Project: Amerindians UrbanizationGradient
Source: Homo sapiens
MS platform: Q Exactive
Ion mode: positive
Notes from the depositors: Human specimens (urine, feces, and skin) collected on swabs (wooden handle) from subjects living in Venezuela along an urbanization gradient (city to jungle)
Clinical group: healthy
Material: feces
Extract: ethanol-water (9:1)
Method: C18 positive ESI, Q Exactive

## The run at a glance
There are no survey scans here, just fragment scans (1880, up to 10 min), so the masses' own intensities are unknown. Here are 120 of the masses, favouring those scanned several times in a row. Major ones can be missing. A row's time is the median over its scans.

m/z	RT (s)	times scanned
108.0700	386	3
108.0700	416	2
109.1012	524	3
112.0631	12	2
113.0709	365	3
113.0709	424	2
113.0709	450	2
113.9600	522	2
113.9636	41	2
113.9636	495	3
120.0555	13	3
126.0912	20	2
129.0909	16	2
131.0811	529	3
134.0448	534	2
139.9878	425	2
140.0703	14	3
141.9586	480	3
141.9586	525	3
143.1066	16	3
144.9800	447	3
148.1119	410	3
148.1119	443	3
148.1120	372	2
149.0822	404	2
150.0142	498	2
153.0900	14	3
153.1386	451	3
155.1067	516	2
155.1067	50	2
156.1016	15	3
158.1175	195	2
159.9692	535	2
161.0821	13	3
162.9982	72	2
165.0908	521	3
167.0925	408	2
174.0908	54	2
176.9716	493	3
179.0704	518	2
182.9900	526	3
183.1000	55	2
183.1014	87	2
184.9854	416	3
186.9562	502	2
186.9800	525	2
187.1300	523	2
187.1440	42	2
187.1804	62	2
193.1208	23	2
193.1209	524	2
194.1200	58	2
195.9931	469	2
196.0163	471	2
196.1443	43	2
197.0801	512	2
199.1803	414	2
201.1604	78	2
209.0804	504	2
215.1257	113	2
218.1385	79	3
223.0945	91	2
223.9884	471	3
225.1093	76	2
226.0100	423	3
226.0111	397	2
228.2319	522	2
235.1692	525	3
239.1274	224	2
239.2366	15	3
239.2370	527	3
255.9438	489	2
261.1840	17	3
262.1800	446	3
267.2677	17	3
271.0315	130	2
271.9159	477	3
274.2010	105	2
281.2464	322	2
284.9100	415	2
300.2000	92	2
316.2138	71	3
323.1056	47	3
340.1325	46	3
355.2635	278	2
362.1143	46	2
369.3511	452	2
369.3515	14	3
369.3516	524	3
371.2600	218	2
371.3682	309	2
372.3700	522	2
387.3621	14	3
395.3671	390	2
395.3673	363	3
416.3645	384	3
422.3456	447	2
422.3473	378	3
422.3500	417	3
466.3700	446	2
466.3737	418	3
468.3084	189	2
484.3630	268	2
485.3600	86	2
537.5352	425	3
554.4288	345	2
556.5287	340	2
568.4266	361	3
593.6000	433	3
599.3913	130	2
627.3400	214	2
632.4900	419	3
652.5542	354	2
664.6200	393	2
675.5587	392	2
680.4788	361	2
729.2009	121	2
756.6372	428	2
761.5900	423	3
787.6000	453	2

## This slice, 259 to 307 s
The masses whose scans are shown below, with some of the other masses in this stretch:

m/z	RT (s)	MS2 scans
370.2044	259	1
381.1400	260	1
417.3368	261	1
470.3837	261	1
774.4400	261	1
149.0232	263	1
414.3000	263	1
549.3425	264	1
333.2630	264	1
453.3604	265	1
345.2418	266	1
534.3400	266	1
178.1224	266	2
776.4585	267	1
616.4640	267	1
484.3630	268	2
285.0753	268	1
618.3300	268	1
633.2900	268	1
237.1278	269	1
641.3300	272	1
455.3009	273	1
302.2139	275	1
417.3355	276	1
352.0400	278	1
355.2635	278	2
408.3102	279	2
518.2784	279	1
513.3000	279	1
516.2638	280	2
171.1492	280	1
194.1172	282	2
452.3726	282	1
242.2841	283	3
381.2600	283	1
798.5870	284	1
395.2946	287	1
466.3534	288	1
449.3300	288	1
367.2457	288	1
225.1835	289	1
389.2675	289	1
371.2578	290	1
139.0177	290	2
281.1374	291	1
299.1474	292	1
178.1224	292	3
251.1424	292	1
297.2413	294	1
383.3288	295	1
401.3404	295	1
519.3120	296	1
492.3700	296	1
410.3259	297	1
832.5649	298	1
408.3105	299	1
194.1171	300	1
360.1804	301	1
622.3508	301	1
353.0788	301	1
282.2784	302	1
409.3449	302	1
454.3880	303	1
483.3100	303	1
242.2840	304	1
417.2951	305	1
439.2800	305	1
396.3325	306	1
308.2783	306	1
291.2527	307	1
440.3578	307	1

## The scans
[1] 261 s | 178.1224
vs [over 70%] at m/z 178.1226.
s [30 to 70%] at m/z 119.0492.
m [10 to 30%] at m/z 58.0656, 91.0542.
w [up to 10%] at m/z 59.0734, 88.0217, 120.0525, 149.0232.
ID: Ion formula C11H16NO+; adduct and structure open. Estimated probability 1.00.
Ranked candidates for C11H16NO [M]+: (3-formylphenyl)methyl-trimethylazanium, C[N+](C)(C)Cc1cccc(C=O)c1: 0.31 | (2-formylphenyl)methyl-trimethylazanium, C[N+](C)(C)Cc1ccccc1C=O: 0.27 | trimethyl(phenacyl)azanium, C[N+](C)(C)CC(=O)c1ccccc1: 0.16 | (4-formylphenyl)methyl-trimethylazanium, C[N+](C)(C)Cc1ccc(C=O)cc1: 0.04 | not listed: 0.22
Fragment ions: 58.0656 = C3H8N+ | 91.0542 = C7H7+ | 119.0492 = C8H7O+ | 178.1226 = C11H16NO+ (precursor)

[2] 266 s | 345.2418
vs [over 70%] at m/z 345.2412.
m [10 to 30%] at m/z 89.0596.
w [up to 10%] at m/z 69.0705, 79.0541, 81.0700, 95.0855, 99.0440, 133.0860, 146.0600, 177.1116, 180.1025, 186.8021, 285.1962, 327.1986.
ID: Ion formula probably C22H33O3+. Estimated probability 0.80.
Fragment ions: 69.0705 = C5H9+ | 79.0541 = C6H7+ | 81.0700 = C6H9+ | 95.0855 = C7H11+ | 99.0440 = C5H7O2+ | 345.2412 = C22H33O3+ (precursor)

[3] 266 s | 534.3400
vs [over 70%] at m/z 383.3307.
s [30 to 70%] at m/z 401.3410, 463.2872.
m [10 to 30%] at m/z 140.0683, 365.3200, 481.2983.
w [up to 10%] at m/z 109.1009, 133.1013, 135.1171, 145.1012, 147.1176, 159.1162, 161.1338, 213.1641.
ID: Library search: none. No formula scored well. Small ions: 159.1162 C12H15+, 147.1176 C11H15+, 145.1012 C11H13+, 135.1171 C10H15+, 133.1013 C10H13+, 109.1009 C8H13+.

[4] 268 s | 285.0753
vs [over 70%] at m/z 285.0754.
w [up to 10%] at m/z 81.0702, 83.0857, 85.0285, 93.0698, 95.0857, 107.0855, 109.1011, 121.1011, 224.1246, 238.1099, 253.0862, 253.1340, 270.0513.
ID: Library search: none. Candidate ion formulas, none certain: C16H13O5+, score 0.89. If right, neutral C16H12O5, [M+H]+. Small ions: 95.0857 C7H11+, 85.0285 C4H5O2+, 83.0857 C6H11+, 81.0702 C6H9+.

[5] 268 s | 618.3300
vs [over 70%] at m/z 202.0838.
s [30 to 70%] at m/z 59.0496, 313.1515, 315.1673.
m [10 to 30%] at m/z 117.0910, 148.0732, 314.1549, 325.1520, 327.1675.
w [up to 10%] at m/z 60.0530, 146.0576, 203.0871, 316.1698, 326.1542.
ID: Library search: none. No formula scored well. Small ions: 117.0910 C6H13O2+, 59.0496 C3H7O+.

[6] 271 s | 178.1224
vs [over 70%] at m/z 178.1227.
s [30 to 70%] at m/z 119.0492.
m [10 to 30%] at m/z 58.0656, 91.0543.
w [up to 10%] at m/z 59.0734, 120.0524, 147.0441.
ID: Ion formula C11H16NO+; adduct and structure open. Estimated probability 1.00.
Ranked candidates for C11H16NO [M]+: (3-formylphenyl)methyl-trimethylazanium, C[N+](C)(C)Cc1cccc(C=O)c1: 0.31 | (2-formylphenyl)methyl-trimethylazanium, C[N+](C)(C)Cc1ccccc1C=O: 0.27 | trimethyl(phenacyl)azanium, C[N+](C)(C)CC(=O)c1ccccc1: 0.16 | (4-formylphenyl)methyl-trimethylazanium, C[N+](C)(C)Cc1ccc(C=O)cc1: 0.04 | not listed: 0.22
Fragment ions: 58.0656 = C3H8N+ | 91.0543 = C7H7+ | 119.0492 = C8H7O+ | 178.1227 = C11H16NO+ (precursor)

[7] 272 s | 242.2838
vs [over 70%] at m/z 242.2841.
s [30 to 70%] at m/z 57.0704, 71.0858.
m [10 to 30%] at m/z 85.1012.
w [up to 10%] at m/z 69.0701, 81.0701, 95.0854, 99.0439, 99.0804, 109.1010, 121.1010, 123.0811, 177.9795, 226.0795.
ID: Ion formula C16H36N+; adduct and structure open. Estimated probability 1.00. Class: Organonitrogen compounds.
Fragment ions: 57.0704 = C4H9+ | 69.0701 = C5H9+ | 71.0858 = C5H11+ | 85.1012 = C6H13+ | 242.2841 = C16H36N+ (precursor)

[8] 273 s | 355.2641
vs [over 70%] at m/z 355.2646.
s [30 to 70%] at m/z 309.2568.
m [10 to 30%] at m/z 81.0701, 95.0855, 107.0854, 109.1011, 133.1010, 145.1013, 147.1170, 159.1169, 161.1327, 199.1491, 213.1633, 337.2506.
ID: Ion formula C24H35O2+; adduct and structure open. Estimated probability 1.00.
Fragment ions: 81.0701 = C6H9+ | 95.0855 = C7H11+ | 107.0854 = C8H11+ | 109.1011 = C8H13+ | 133.1010 = C10H13+ | 145.1013 = C11H13+ | 147.1170 = C11H15+ | 159.1169 = C12H15+ | 161.1327 = C12H17+ | 199.1491 = C15H19+ | 213.1633 = C16H21+ | 309.2568 = C23H33+ | 355.2646 = C24H35O2+ (precursor)

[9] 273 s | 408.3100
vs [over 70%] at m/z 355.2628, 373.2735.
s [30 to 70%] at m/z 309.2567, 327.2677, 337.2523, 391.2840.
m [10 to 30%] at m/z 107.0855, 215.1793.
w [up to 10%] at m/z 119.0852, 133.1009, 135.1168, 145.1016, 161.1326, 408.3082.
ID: Ion formula C24H42NO4+; adduct and structure open. Estimated probability 1.00.
Fragment ions: 107.0855 = C8H11+ | 119.0852 = C9H11+ | 133.1009 = C10H13+ | 135.1168 = C10H15+ | 145.1016 = C11H13+ | 161.1326 = C12H17+ | 215.1793 = C16H23+ | 309.2567 = C23H33+ | 327.2677 = C23H35O+ | 337.2523 = C24H33O+ | 355.2628 = C24H35O2+ | 373.2735 = C24H37O3+ | 391.2840 = C24H39O4+ | 408.3082 = C24H42NO4+ (precursor)

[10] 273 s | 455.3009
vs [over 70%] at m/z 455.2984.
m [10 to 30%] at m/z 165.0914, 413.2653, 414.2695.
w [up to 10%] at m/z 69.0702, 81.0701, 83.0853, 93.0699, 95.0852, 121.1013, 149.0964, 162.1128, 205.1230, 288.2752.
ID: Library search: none. No formula scored well. Small ions: 162.1128 C7H16NO3+, 149.0964 C10H13O+, 121.1013 C9H13+, 95.0852 C7H11+, 93.0699 C7H9+, 83.0853 C6H11+, 81.0701 C6H9+, 69.0702 C5H9+.

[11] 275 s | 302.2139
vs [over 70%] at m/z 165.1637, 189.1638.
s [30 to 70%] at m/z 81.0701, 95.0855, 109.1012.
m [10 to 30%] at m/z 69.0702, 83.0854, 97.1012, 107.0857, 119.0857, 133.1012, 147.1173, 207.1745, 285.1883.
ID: Ion formula probably C16H32NO2S+. Estimated probability 0.81.
Fragment ions: 69.0702 = C5H9+ | 81.0701 = C6H9+ | 83.0854 = C6H11+ | 95.0855 = C7H11+ | 97.1012 = C7H13+ | 107.0857 = C8H11+ | 109.1012 = C8H13+ | 119.0857 = C9H11+ | 133.1012 = C10H13+ | 147.1173 = C11H15+ | 165.1637 = C12H21+ | 189.1638 = C14H21+ | 207.1745 = C14H23O+ | 285.1883 = C16H29O2S+

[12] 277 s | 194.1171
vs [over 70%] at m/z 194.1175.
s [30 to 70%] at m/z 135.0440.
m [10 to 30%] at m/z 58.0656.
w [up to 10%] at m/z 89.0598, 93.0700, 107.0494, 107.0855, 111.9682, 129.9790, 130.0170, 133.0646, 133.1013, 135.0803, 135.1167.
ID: Ion formula C11H16NO2+; adduct and structure open. Estimated probability 1.00.
Ranked candidates for C11H16NO2 [M]+: (4-carboxyphenyl)methyl-trimethylazanium, C[N+](C)(C)Cc1ccc(C(=O)O)cc1: 0.15 | not listed: 0.85
Fragment ions: 58.0656 = C3H8N+ | 93.0700 = C7H9+ | 107.0494 = C7H7O+ | 133.0646 = C9H9O+ | 133.1013 = C10H13+ | 135.0440 = C8H7O2+ | 135.1167 = C10H15+ | 194.1175 = C11H16NO2+ (precursor)

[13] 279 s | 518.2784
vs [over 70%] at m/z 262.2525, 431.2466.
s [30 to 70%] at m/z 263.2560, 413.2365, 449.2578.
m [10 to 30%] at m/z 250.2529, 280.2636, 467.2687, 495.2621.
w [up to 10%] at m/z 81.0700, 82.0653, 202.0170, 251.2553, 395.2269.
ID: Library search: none. Candidate ion formulas, none certain: C25H44NO8S+, score 0.52. If right, neutral C25H43NO8S, [M+H]+. Assuming C25H44NO8S+: peaks explained: 449.2578 C22H41O7S+, 431.2466 C22H39O6S+, 413.2365 C22H37O5S+, 395.2269 C22H35O4S+, 280.2636 C18H34NO+, 262.2525 C18H32N+, 250.2529 C17H32N+, 202.0170 C7H8NO4S+, 82.0653 C5H8N+, 81.0700 C6H9+.

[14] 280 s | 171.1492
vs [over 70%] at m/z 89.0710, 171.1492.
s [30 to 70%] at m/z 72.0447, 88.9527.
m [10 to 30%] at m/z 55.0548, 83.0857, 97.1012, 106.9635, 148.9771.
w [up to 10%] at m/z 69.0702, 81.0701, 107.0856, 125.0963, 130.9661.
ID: Ion formula C9H19N2O+; adduct and structure open. Estimated probability 0.96.
Ranked candidates for C9H18N2O [M+H]+: 3-Cyclohexyl-1,1-dimethylurea, CN(C)C(=O)NC1CCCCC1: 0.37 | not listed: 0.63
Fragment ions: 55.0548 = C4H7+ | 69.0702 = C5H9+ | 72.0447 = C3H6NO+ | 81.0701 = C6H9+ | 83.0857 = C6H11+ | 89.0710 = C3H9N2O+ | 97.1012 = C7H13+ | 107.0856 = C8H11+ | 125.0963 = C8H13O+ | 171.1492 = C9H19N2O+ (precursor)

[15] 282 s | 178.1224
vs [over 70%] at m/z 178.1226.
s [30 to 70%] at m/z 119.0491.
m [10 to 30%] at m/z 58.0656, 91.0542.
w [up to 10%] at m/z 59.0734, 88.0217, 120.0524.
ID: Ion formula C11H16NO+; adduct and structure open. Estimated probability 1.00.
Ranked candidates for C11H16NO [M]+: (3-formylphenyl)methyl-trimethylazanium, C[N+](C)(C)Cc1cccc(C=O)c1: 0.31 | (2-formylphenyl)methyl-trimethylazanium, C[N+](C)(C)Cc1ccccc1C=O: 0.27 | trimethyl(phenacyl)azanium, C[N+](C)(C)CC(=O)c1ccccc1: 0.16 | (4-formylphenyl)methyl-trimethylazanium, C[N+](C)(C)Cc1ccc(C=O)cc1: 0.04 | not listed: 0.22
Fragment ions: 58.0656 = C3H8N+ | 91.0542 = C7H7+ | 119.0491 = C8H7O+ | 178.1226 = C11H16NO+ (precursor)

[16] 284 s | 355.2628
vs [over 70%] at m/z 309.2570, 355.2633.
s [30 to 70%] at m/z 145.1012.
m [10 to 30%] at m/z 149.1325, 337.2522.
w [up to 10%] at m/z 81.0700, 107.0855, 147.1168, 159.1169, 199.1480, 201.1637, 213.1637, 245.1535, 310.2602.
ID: Ion formula C24H35O2+; adduct and structure open. Estimated probability 1.00.
Fragment ions: 81.0700 = C6H9+ | 107.0855 = C8H11+ | 145.1012 = C11H13+ | 147.1168 = C11H15+ | 149.1325 = C11H17+ | 159.1169 = C12H15+ | 199.1480 = C15H19+ | 201.1637 = C15H21+ | 213.1637 = C16H21+ | 245.1535 = C16H21O2+ | 309.2570 = C23H33+ | 337.2522 = C24H33O+ | 355.2633 = C24H35O2+ (precursor)

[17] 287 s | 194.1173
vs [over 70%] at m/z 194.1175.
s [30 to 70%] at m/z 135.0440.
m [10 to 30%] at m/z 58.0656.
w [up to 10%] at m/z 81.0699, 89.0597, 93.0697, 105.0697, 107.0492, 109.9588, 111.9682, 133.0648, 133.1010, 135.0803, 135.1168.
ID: Ion formula C11H16NO2+; adduct and structure open. Estimated probability 1.00.
Ranked candidates for C11H16NO2 [M]+: (4-carboxyphenyl)methyl-trimethylazanium, C[N+](C)(C)Cc1ccc(C(=O)O)cc1: 0.15 | not listed: 0.85
Fragment ions: 58.0656 = C3H8N+ | 93.0697 = C7H9+ | 105.0697 = C8H9+ | 107.0492 = C7H7O+ | 133.0648 = C9H9O+ | 135.0440 = C8H7O2+ | 135.1168 = C10H15+ | 194.1175 = C11H16NO2+ (precursor)

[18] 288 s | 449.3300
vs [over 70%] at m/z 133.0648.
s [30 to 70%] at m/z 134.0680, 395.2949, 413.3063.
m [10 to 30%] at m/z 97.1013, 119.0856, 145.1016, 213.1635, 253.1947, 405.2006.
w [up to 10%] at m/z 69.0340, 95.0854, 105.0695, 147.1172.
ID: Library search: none. No formula scored well. Small ions: 147.1172 C11H15+, 145.1016 C11H13+, 119.0856 C9H11+, 105.0695 C8H9+, 97.1013 C7H13+, 95.0854 C7H11+, 69.0340 C4H5O+.

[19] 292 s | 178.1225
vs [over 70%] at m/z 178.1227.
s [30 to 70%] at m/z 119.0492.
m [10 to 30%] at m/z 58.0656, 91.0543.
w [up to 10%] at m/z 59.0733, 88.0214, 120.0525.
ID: Ion formula C11H16NO+; adduct and structure open. Estimated probability 1.00.
Ranked candidates for C11H16NO [M]+: (3-formylphenyl)methyl-trimethylazanium, C[N+](C)(C)Cc1cccc(C=O)c1: 0.31 | (2-formylphenyl)methyl-trimethylazanium, C[N+](C)(C)Cc1ccccc1C=O: 0.27 | trimethyl(phenacyl)azanium, C[N+](C)(C)CC(=O)c1ccccc1: 0.16 | (4-formylphenyl)methyl-trimethylazanium, C[N+](C)(C)Cc1ccc(C=O)cc1: 0.04 | not listed: 0.22
Fragment ions: 58.0656 = C3H8N+ | 91.0543 = C7H7+ | 119.0492 = C8H7O+ | 178.1227 = C11H16NO+ (precursor)

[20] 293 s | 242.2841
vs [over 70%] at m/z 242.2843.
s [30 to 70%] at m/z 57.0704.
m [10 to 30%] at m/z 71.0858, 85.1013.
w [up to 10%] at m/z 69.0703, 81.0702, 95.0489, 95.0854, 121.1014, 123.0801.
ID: Ion formula C16H36N+; adduct and structure open. Estimated probability 1.00. Class: Organonitrogen compounds.
Fragment ions: 57.0704 = C4H9+ | 71.0858 = C5H11+ | 85.1013 = C6H13+ | 242.2843 = C16H36N+ (precursor)

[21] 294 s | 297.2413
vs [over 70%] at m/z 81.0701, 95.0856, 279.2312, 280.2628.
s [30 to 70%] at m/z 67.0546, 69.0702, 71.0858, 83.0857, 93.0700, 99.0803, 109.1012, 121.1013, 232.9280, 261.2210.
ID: Ion formula C18H33O3+; adduct and structure open. Estimated probability 1.00.
Fragment ions: 67.0546 = C5H7+ | 69.0702 = C5H9+ | 71.0858 = C5H11+ | 81.0701 = C6H9+ | 83.0857 = C6H11+ | 93.0700 = C7H9+ | 95.0856 = C7H11+ | 99.0803 = C6H11O+ | 109.1012 = C8H13+ | 121.1013 = C9H13+ | 261.2210 = C18H29O+ | 279.2312 = C18H31O2+

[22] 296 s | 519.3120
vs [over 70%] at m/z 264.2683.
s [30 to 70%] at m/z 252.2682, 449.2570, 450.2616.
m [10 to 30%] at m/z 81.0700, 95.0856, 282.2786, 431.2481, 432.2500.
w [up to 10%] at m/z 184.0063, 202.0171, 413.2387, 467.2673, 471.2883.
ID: Ion formula probably C25H47N2O7S+. Estimated probability 0.57.
Fragment ions: 81.0700 = C6H9+ | 95.0856 = C7H11+ | 184.0063 = C7H6NO3S+ | 202.0171 = C7H8NO4S+ | 252.2682 = C17H34N+ | 264.2683 = C18H34N+ | 282.2786 = C18H36NO+ | 431.2481 = C22H39O6S+ | 449.2570 = C22H41O7S+ | 471.2883 = C24H43N2O5S+

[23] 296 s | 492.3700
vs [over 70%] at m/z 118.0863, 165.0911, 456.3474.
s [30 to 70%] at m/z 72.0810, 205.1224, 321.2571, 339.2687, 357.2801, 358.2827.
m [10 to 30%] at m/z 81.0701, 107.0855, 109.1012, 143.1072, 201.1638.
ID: [M+H]+ of C29H49NO5; a weak lead is Val-UDCA, CC(C)C(NC(=O)CCC(C)C1CCC2C3C(O)CC4CC(O)CCC4(C)C3CCC12C)C(=O)O or something close to it. Estimated probability 0.66.
Fragment ions: 72.0810 = C4H10N+ | 81.0701 = C6H9+ | 107.0855 = C8H11+ | 109.1012 = C8H13+ | 118.0863 = C5H12NO2+ | 143.1072 = C8H15O2+ | 165.0911 = C10H13O2+ | 201.1638 = C15H21+ | 205.1224 = C13H17O2+ | 357.2801 = C24H37O2+ | 456.3474 = C29H46NO3+

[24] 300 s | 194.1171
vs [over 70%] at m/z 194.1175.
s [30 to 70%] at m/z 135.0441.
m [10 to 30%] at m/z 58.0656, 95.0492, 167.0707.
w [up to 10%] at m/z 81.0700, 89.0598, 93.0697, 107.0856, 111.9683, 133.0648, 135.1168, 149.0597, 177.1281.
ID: Ion formula C11H16NO2+; adduct and structure open. Estimated probability 0.97.
Fragment ions: 58.0656 = C3H8N+ | 81.0700 = C6H9+ | 93.0697 = C7H9+ | 95.0492 = C6H7O+ | 107.0856 = C8H11+ | 133.0648 = C9H9O+ | 135.0441 = C8H7O2+ | 135.1168 = C10H15+ | 149.0597 = C9H9O2+ | 194.1175 = C11H16NO2+ (precursor)

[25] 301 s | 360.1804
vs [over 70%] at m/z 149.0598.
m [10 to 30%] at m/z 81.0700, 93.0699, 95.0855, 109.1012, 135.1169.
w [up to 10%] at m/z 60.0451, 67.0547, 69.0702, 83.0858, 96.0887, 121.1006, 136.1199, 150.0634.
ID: Ion formula probably C20H26NO5+. Estimated probability 0.83.
Fragment ions: 60.0451 = C2H6NO+ | 67.0547 = C5H7+ | 69.0702 = C5H9+ | 81.0700 = C6H9+ | 83.0858 = C6H11+ | 93.0699 = C7H9+ | 95.0855 = C7H11+ | 109.1012 = C8H13+ | 121.1006 = C9H13+ | 135.1169 = C10H15+ | 149.0598 = C9H9O2+

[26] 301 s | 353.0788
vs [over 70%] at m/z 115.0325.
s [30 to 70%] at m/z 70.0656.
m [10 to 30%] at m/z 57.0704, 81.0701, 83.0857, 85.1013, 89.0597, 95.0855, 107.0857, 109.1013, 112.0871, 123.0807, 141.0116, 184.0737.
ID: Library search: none. No formula scored well. Small ions: 123.0807 C8H11O+, 109.1013 C8H13+, 107.0857 C8H11+, 95.0855 C7H11+, 89.0597 C4H9O2+, 85.1013 C6H13+, 83.0857 C6H11+, 81.0701 C6H9+, 70.0656 C4H8N+, 57.0704 C4H9+. Commonly read as 89.0597 (polyethylene glycol unit), 70.0656 (proline immonium), though other structures fit.

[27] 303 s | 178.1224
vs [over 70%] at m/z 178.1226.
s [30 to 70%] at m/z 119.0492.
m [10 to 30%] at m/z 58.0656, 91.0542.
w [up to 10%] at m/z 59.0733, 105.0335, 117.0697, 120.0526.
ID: Ion formula C11H16NO+; adduct and structure open. Estimated probability 1.00.
Ranked candidates for C11H16NO [M]+: (3-formylphenyl)methyl-trimethylazanium, C[N+](C)(C)Cc1cccc(C=O)c1: 0.31 | (2-formylphenyl)methyl-trimethylazanium, C[N+](C)(C)Cc1ccccc1C=O: 0.27 | trimethyl(phenacyl)azanium, C[N+](C)(C)CC(=O)c1ccccc1: 0.16 | (4-formylphenyl)methyl-trimethylazanium, C[N+](C)(C)Cc1ccc(C=O)cc1: 0.04 | not listed: 0.22
Fragment ions: 58.0656 = C3H8N+ | 91.0542 = C7H7+ | 105.0335 = C7H5O+ | 119.0492 = C8H7O+ | 178.1226 = C11H16NO+ (precursor)

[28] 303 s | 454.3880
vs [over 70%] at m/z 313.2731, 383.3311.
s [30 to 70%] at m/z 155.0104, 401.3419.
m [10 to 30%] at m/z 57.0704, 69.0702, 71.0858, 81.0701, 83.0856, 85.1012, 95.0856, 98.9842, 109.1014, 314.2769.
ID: [M+NH4]+ of C27H48O4; a weak lead is 5beta-cholestane-3alpha,7alpha,12alpha,26-tetrol, CC(CO)CCCC(C)C1CCC2C3C(O)CC4CC(O)CCC4(C)C3CC(O)C12C or something close to it. Estimated probability 0.57.
Ranked candidates for C27H48O4 [M+NH4]+: 5beta-cholestane-3alpha,7alpha,12alpha,26-tetrol, CC(CO)CCCC(C)C1CCC2C3C(O)CC4CC(O)CCC4(C)C3CC(O)C12C: 0.11 | not listed: 0.89
Fragment ions: 57.0704 = C4H9+ | 69.0702 = C5H9+ | 71.0858 = C5H11+ | 81.0701 = C6H9+ | 83.0856 = C6H11+ | 85.1012 = C6H13+ | 95.0856 = C7H11+ | 109.1014 = C8H13+ | 313.2731 = C19H37O3+ | 383.3311 = C27H43O+ | 401.3419 = C27H45O2+

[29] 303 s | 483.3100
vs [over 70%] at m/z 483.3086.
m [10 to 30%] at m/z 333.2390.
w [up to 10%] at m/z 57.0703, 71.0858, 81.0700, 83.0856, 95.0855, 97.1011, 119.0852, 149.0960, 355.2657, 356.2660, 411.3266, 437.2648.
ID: Ion formula probably C30H43O5+. The call may need more than this one scan. Estimated probability 0.63.
Ranked candidates: Cucurbitacin F, CC(C)(O)C=CC(=O)C(C)(O)C1C(O)CC2(C)C3CC=C4C(CC(O)C(O)C4(C)C)C3(C)C(=O)CC12C as [M+H-2H2O]+: 0.14 | 11-Deoxocucurbitacin I, CC(C)(O)C=CC(=O)C(C)(O)C1C(O)CC2(C)C3CC=C4C(C=C(O)C(=O)C4(C)C)C3(C)CCC12C as [M+H-H2O]+: 0.04 | CC(C)(O)C=CC(=O)C(C)(O)C1C(O)CC2(C)C3CC=C4C(CCC(O)C4(C)C)C3(CO)C(=O)CC12C as [M+H-2H2O]+: 0.03 | not listed: 0.79
Fragment ions: 57.0703 = C4H9+ | 71.0858 = C5H11+ | 81.0700 = C6H9+ | 83.0856 = C6H11+ | 95.0855 = C7H11+ | 97.1011 = C7H13+ | 119.0852 = C9H11+ | 149.0960 = C10H13O+ | 411.3266 = C28H43O2+ | 483.3086 = C30H43O5+ (precursor)

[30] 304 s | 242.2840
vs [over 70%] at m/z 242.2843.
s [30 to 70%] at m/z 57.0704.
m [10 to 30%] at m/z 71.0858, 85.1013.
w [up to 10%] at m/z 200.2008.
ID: Ion formula C16H36N+; adduct and structure open. Estimated probability 1.00.
Fragment ions: 57.0704 = C4H9+ | 71.0858 = C5H11+ | 85.1013 = C6H13+ | 242.2843 = C16H36N+ (precursor)

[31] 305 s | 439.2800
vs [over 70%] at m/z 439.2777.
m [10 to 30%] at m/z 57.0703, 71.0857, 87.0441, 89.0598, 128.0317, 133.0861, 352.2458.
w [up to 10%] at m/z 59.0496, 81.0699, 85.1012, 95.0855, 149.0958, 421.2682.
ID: Likely formula C21H40N2O6 ([M+Na]+, ion C21H40N2NaO6+). Estimated probability 0.88. Class: Carboxylic acids and derivatives. This ion alone may not settle the call.
Fragment ions: 57.0703 = C4H9+ | 59.0496 = C3H7O+ | 71.0857 = C5H11+ | 81.0699 = C6H9+ | 85.1012 = C6H13+ | 87.0441 = C4H7O2+ | 95.0855 = C7H11+ | 128.0317 = C3H7NNaO3+ | 149.0958 = C10H13O+ | 352.2458 = C18H35NNaO4+ | 421.2682 = C21H38N2NaO5+ | 439.2777 = C21H40N2NaO6+ (precursor)

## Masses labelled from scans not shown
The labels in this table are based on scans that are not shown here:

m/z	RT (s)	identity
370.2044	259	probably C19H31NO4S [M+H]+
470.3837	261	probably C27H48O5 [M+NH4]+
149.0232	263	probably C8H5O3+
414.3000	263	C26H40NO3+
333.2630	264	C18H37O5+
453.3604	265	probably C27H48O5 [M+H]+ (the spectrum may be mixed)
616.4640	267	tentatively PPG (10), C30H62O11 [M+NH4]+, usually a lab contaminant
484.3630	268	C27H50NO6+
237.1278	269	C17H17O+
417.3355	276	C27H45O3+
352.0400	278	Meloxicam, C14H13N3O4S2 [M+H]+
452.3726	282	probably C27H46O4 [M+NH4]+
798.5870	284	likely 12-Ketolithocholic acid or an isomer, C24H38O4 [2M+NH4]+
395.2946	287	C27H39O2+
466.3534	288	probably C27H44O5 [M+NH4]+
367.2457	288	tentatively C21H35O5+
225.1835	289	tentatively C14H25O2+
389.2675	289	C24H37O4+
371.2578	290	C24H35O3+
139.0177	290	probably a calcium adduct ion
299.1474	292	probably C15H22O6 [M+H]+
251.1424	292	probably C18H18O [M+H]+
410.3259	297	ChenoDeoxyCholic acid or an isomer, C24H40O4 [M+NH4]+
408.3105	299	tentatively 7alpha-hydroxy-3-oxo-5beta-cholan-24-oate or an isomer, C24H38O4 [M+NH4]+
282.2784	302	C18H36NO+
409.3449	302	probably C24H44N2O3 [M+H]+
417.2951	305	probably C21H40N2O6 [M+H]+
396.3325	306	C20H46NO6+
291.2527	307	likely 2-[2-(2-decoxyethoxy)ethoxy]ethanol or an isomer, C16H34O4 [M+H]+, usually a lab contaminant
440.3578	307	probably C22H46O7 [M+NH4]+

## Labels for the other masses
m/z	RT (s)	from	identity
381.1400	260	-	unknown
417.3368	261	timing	probably [M+H-2H2O]+ of the molecule that gives 470.3837 (C27H48O5)
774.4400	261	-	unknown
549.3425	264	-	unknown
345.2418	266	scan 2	tentatively C22H33O3+
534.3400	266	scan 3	unknown
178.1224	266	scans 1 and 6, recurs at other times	C11H16NO+ (perhaps background, or a peak's tail)
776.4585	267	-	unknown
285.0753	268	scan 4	unknown
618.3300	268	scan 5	unknown
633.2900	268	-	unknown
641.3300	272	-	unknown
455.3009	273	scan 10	unknown
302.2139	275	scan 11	tentatively C16H32NO2S+
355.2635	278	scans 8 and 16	C24H35O2+
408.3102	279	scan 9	C24H42NO4+
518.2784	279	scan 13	unknown
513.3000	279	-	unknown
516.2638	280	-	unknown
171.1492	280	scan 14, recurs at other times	C9H19N2O+ (perhaps background, or a peak's tail)
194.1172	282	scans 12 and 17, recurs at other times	C11H16NO2+ (perhaps background, or a peak's tail)
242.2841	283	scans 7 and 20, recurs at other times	C16H36N+ (perhaps background, or a peak's tail)
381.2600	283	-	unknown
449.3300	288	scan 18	unknown
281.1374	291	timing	probably [M+H-H2O]+ of the molecule that gives 299.1474 (C15H22O6)
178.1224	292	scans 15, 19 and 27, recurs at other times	C11H16NO+ (perhaps background, or a peak's tail)
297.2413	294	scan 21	C18H33O3+
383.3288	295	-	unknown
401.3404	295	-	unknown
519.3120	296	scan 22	tentatively C25H47N2O7S+
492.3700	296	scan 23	tentatively Val-UDCA or an isomer, C29H49NO5 [M+H]+
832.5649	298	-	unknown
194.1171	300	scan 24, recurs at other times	C11H16NO2+ (perhaps background, or a peak's tail)
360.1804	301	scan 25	tentatively C20H26NO5+
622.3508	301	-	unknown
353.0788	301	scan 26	unknown
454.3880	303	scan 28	tentatively 5beta-cholestane-3alpha,7alpha,12alpha,26-tetrol or an isomer, C27H48O4 [M+NH4]+
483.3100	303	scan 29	tentatively C30H43O5+
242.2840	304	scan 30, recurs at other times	C16H36N+ (perhaps background, or a peak's tail)
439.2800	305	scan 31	probably C21H40N2O6 [M+Na]+
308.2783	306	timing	probably [M+NH4]+ of the molecule that gives 291.2527 (likely 2-[2-(2-decoxyethoxy)ethoxy]ethanol or an isomer), usually a lab contaminant

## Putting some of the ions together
- At 261 s, 2 masses probably come from one molecule, C27H48O5: 470.3837 [M+NH4]+ and 417.3368 [M+H-2H2O]+.
- At 292 s, 2 masses probably come from one molecule, C15H22O6: 299.1474 [M+H]+ and 281.1374 [M+H-H2O]+.
- At 307 s, 2 masses probably come from one molecule, likely 2-[2-(2-decoxyethoxy)ethoxy]ethanol or an isomer (C16H34O4), usually a lab contaminant: 291.2527 [M+H]+ and 308.2783 [M+NH4]+.